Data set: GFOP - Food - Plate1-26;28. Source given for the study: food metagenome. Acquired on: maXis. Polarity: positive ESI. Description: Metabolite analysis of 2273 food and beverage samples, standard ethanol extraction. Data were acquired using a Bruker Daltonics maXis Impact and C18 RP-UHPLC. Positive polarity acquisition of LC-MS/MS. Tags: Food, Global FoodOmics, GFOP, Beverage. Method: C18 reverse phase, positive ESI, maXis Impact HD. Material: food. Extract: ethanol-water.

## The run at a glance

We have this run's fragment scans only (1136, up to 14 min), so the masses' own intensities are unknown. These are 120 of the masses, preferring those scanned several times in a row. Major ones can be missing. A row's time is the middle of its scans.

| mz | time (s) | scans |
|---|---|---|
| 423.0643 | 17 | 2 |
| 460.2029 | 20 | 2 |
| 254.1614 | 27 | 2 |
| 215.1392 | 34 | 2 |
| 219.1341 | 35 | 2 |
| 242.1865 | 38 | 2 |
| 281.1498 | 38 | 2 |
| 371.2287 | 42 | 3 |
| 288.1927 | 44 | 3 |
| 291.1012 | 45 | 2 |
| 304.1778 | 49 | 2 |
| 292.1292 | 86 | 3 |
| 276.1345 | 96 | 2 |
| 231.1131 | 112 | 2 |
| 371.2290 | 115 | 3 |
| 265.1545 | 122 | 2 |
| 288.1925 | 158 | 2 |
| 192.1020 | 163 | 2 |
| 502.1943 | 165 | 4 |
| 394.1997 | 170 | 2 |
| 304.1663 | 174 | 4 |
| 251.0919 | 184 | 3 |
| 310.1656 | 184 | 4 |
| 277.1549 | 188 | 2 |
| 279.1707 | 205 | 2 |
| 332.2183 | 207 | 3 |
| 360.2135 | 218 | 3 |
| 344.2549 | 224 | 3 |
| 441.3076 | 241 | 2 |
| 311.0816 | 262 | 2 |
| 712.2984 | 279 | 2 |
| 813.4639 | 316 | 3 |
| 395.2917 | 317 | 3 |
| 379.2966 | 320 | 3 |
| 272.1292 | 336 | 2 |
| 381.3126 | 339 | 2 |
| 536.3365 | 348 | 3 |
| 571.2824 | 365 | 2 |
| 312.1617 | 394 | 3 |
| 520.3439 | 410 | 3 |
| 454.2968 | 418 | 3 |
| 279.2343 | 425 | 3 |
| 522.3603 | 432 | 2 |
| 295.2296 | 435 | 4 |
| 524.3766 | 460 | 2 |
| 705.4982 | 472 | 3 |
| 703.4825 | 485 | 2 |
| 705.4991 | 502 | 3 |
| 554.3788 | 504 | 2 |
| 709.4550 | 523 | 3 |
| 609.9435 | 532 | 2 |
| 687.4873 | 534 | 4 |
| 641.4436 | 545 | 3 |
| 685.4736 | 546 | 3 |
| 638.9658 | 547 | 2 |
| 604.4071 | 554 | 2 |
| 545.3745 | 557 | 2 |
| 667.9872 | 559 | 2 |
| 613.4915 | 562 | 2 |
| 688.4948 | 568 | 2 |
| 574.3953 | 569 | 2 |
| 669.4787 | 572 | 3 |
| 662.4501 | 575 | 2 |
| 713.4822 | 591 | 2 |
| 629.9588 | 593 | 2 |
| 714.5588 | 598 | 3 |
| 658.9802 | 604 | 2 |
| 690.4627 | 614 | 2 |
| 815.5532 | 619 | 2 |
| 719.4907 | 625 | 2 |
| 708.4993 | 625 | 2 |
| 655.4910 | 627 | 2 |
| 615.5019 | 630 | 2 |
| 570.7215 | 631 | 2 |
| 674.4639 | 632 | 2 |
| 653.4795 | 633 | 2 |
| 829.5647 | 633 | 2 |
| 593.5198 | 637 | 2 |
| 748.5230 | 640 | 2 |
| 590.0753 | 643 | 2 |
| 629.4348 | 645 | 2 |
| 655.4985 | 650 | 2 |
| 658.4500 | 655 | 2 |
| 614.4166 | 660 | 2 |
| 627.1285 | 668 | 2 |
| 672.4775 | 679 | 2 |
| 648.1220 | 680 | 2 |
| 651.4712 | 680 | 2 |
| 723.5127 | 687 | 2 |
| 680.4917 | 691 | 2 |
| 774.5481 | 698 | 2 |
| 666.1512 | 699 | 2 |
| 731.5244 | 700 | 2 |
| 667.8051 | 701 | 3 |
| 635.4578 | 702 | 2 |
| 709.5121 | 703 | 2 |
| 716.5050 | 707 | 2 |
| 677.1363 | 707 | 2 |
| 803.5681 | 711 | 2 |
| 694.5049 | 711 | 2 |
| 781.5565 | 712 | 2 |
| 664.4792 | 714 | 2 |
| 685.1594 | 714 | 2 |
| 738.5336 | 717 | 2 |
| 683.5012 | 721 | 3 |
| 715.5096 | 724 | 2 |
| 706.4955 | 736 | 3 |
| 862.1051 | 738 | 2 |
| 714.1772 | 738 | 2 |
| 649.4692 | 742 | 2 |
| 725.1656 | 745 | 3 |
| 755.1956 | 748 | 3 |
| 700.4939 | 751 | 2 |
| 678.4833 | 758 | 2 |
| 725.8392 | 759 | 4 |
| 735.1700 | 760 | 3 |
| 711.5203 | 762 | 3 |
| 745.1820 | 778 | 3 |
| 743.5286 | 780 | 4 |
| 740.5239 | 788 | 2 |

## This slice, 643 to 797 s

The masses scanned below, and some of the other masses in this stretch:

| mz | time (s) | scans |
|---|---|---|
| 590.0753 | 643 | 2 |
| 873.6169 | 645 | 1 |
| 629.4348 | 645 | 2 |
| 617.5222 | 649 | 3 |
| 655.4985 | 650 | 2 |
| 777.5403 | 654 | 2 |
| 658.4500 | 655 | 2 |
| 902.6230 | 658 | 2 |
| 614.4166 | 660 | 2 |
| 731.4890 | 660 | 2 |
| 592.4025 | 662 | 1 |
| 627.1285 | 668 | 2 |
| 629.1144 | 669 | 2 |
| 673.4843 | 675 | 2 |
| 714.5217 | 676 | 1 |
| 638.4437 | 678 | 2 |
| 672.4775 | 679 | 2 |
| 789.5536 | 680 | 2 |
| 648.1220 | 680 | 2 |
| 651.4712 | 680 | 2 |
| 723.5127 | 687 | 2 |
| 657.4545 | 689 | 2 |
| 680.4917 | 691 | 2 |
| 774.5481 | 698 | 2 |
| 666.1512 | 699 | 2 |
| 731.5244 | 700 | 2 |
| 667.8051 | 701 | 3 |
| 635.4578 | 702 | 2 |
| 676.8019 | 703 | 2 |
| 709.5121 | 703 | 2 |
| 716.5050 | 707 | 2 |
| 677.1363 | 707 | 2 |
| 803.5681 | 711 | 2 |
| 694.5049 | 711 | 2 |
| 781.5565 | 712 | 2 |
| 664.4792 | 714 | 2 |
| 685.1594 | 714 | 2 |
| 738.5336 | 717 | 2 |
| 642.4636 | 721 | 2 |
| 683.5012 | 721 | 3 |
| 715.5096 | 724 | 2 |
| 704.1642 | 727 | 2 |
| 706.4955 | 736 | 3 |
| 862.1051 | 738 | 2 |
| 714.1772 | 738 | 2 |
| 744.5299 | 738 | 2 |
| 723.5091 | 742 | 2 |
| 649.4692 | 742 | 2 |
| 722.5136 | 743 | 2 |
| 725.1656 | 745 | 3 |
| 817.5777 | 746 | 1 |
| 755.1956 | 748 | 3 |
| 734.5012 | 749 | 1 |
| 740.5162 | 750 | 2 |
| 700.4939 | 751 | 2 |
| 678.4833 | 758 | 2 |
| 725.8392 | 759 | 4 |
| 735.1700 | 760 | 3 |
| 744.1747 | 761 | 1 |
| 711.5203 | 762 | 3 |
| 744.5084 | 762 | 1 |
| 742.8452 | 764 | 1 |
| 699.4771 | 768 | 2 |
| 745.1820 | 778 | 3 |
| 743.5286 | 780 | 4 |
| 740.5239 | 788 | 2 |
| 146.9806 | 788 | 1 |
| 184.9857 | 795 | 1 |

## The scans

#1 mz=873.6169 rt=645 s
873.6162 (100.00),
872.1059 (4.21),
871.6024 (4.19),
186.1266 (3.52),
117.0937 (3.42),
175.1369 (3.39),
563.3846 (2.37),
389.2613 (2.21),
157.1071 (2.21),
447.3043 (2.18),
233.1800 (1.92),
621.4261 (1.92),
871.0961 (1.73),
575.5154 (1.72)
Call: Tentative composition C50H86N2O8P+. This scan alone may not settle the call.

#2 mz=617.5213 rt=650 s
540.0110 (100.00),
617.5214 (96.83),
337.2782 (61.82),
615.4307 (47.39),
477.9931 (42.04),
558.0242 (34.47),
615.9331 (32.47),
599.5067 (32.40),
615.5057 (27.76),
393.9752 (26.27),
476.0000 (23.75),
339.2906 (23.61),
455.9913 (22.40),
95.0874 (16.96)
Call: No confident match or formula.

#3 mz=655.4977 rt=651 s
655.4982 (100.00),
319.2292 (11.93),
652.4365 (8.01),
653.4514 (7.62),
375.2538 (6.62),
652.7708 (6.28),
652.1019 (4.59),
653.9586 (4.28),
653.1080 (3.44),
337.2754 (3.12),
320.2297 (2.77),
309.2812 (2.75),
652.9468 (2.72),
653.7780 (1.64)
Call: Tentative composition C39H68NaO6+. This scan alone may not settle the call.

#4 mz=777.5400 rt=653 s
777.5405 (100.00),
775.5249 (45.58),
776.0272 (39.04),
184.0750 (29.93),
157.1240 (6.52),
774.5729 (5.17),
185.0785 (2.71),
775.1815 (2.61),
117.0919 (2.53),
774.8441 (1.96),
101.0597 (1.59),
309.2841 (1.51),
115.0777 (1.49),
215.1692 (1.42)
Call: Fragments with one fitting formula: 157.1240 C9H17O2+, 117.0919 C6H13O2+.

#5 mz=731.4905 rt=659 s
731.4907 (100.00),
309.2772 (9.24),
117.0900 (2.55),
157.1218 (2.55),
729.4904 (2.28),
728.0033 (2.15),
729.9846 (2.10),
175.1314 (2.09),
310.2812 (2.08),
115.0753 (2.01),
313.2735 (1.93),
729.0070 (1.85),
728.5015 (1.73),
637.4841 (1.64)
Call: Formula candidates: C39H72O10P+ 0.13.

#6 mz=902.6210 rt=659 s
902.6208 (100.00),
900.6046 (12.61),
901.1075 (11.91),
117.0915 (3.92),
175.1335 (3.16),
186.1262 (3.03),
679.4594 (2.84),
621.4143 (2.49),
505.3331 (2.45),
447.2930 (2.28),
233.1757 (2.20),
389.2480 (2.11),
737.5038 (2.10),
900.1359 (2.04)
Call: Tentative composition C48H89NO12P+. This scan alone may not settle the call.
Assigned peaks: m/z 117.0915 C6H13O2+; m/z 175.1335 C9H19O3+; m/z 233.1757 C12H25O4+; m/z 621.4143 C32H62O9P+; m/z 902.6208 C48H89NO12P+ precursor

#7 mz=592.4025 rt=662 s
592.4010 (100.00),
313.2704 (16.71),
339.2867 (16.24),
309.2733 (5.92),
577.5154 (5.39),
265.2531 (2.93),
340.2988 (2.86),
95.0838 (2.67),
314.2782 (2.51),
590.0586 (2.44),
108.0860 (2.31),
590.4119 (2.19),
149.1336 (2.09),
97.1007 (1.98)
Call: Fragments with one fitting formula: 149.1336 C11H17+, 97.1007 C7H13+.

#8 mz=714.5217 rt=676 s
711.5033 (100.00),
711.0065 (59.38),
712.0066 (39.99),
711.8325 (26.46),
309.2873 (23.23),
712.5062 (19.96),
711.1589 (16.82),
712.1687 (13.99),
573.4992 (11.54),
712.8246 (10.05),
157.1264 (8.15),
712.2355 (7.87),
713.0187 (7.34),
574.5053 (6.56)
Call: Losses from the precursor: C2H8NO4P to 573.4992.

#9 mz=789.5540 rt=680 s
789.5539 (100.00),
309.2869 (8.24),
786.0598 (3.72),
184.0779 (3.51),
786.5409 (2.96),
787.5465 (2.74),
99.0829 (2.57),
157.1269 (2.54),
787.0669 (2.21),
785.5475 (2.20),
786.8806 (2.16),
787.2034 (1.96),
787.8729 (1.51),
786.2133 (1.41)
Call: Tentative composition C45H78N2O7P+. Another ion of the same compound would help confirm this.

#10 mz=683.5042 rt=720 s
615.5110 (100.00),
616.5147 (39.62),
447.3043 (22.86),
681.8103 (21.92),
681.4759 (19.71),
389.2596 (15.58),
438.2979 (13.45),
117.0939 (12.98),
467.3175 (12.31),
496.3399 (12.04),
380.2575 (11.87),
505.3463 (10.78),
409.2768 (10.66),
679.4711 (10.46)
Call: Tentative composition C39H72O7P+. Another ion of the same compound would help confirm this.

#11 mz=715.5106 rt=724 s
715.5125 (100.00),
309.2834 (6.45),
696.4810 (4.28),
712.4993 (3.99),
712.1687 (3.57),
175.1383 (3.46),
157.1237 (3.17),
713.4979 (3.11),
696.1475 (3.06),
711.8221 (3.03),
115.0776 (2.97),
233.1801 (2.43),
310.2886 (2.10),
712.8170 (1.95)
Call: Fragments with one fitting formula: 157.1237 C9H17O2+.

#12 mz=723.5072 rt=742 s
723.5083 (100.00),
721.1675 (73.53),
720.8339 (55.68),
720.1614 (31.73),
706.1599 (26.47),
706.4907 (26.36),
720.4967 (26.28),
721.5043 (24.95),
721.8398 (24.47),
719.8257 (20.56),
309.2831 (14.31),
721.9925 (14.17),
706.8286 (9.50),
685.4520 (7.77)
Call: Not annotated.

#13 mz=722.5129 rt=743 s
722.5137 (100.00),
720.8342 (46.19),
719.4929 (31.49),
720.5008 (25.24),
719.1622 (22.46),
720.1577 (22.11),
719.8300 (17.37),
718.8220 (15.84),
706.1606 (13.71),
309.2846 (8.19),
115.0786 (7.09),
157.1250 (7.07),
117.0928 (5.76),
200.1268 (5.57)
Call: The ion is C41H73NO7P+. This scan alone may not settle the call.

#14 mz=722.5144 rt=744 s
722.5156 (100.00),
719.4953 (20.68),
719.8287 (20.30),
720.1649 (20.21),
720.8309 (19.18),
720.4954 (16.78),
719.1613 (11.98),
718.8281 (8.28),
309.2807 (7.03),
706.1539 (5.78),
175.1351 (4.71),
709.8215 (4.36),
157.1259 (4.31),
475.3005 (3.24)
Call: The ion is C41H73NO7P+. This scan alone may not settle the call.

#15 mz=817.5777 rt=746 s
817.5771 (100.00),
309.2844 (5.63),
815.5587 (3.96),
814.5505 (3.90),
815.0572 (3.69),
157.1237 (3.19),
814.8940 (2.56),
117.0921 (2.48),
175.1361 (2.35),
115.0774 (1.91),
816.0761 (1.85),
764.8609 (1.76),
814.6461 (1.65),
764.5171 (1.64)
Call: Fragments with one fitting formula: 157.1237 C9H17O2+, 117.0921 C6H13O2+.

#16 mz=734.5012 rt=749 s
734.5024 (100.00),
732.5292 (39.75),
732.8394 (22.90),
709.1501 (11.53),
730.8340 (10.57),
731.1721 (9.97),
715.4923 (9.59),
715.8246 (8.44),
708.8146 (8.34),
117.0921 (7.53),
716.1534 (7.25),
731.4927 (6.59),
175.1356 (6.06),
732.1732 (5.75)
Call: Fragments with one fitting formula: 117.0921 C6H13O2+.

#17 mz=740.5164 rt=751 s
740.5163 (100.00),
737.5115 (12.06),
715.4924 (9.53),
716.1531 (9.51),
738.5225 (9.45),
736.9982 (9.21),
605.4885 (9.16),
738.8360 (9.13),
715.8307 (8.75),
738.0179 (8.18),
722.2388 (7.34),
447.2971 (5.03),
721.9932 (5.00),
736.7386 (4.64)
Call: Unassigned.

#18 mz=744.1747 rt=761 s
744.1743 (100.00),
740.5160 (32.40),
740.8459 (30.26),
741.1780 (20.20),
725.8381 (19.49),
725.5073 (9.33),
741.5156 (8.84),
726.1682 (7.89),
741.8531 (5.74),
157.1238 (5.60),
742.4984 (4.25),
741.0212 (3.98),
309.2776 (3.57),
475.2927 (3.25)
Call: Losses from the precursor: H2O to 726.1682. Fragments with one fitting formula: 157.1238 C9H17O2+.

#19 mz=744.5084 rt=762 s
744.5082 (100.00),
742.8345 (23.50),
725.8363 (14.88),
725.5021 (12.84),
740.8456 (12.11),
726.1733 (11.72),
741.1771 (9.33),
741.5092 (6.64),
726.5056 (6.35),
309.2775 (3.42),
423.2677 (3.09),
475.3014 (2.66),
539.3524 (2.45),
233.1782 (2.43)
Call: No confident match or formula.

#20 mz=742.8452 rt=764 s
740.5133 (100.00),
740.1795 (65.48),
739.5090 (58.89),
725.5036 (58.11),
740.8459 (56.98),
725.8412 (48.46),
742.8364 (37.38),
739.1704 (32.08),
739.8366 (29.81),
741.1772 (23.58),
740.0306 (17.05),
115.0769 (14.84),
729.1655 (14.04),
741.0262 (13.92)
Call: Fragments with one fitting formula: 115.0769 C6H11O2+.

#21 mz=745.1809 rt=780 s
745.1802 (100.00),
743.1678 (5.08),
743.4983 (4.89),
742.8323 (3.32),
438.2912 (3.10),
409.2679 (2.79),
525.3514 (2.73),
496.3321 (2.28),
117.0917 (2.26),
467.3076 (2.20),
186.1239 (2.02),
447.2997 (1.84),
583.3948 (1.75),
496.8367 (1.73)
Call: No annotation.

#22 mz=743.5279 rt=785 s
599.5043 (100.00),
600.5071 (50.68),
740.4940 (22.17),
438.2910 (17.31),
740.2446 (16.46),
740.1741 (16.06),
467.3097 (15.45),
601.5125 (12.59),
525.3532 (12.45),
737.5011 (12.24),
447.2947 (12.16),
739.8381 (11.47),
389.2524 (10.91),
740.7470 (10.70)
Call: Tentative composition C41H76O9P+.
Assigned peaks: m/z 438.2910 C25H43O4P+•; m/z 525.3532 C26H54O8P+; m/z 599.5043 C39H67O4+

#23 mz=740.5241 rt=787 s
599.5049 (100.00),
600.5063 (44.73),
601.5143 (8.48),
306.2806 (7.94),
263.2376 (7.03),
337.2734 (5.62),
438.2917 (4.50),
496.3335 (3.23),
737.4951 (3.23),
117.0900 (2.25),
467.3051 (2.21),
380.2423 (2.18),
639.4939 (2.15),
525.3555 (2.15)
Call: phosphatidylethanolamine; PE 36:4; C41H74NO8P; [M+H]+.
Assigned peaks: m/z 263.2376 C18H31O+; m/z 306.2806 C20H36NO+; m/z 337.2734 C21H37O3+; m/z 599.5049 C39H67O4+

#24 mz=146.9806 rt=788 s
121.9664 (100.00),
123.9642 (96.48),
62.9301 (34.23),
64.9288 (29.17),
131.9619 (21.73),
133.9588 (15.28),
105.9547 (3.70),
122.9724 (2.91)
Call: Likely inorganic or metal-containing ion.

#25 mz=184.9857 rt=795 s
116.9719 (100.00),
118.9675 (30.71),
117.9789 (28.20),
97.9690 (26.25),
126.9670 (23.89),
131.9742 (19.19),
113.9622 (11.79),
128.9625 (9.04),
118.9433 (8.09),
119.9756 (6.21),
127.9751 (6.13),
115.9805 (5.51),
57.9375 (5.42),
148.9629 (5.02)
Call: Likely inorganic or metal-containing ion.

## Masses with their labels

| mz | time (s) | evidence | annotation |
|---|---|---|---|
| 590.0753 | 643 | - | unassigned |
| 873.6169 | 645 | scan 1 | tentatively C50H86N2O8P+ |
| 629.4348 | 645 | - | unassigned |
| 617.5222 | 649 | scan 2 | unassigned |
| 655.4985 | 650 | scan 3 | tentatively C39H68NaO6+ |
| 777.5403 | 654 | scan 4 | unassigned |
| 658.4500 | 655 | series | likely an ethoxylated polymer, one of a series 44.026 Da apart in neutral mass |
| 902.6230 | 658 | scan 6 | tentatively C48H89NO12P+ |
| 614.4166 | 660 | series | likely an ethoxylated polymer, one of a series 44.026 Da apart in neutral mass |
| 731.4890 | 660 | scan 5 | unassigned |
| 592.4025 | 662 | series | likely an ethoxylated polymer, one of a series 44.026 Da apart in neutral mass |
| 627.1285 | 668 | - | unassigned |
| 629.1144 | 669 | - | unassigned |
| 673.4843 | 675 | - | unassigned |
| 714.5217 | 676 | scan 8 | unassigned |
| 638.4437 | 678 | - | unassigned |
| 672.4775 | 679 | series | likely an ethoxylated polymer, one of a series 44.026 Da apart in neutral mass |
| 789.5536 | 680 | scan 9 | tentatively C45H78N2O7P+ |
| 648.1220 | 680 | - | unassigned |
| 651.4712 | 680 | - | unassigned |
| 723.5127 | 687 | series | likely an ethoxylated polymer, one of a series 44.026 Da apart in neutral mass |
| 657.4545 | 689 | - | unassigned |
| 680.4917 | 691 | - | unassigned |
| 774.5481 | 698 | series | likely an ethoxylated polymer, one of a series 44.026 Da apart in neutral mass |
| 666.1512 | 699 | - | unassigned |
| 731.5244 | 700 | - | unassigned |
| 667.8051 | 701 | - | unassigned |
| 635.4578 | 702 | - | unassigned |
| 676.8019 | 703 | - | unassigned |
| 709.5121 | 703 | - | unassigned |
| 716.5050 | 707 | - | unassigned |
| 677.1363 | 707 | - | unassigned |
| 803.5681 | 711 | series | likely an ethoxylated polymer, one of a series 44.026 Da apart in neutral mass |
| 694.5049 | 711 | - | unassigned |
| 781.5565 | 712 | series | likely an ethoxylated polymer, one of a series 44.026 Da apart in neutral mass |
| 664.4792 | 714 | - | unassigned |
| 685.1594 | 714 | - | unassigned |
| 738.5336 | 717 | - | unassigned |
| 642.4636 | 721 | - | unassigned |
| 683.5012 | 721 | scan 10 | tentatively C39H72O7P+ |
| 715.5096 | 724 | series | likely an ethoxylated polymer, one of a series 44.026 Da apart in neutral mass |
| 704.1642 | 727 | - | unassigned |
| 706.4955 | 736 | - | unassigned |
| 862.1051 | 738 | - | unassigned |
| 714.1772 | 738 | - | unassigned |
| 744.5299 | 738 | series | likely an ethoxylated polymer, one of a series 44.026 Da apart in neutral mass |
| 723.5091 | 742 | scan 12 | unassigned |
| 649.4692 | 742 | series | likely an ethoxylated polymer, one of a series 44.026 Da apart in neutral mass |
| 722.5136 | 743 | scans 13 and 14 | probably C41H73NO7P+, in a PEG-type series, so probably a contaminant |
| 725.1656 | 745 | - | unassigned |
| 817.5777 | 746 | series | likely an ethoxylated polymer, one of a series 44.026 Da apart in neutral mass |
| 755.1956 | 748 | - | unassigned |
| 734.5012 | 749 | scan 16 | unassigned |
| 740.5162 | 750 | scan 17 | unassigned |
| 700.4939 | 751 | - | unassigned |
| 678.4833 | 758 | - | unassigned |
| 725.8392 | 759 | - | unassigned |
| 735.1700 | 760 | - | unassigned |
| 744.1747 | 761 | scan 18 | unassigned |
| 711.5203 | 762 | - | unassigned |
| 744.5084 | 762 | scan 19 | unassigned |
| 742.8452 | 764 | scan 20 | unassigned |
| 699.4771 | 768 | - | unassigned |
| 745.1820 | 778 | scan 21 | unassigned |
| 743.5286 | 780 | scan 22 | tentatively C41H76O9P+ |
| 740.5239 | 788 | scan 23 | PE 36:4, C41H74NO8P [M+H]+ |
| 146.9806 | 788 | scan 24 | probably an inorganic or metal-containing ion |
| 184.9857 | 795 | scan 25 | probably an inorganic or metal-containing ion |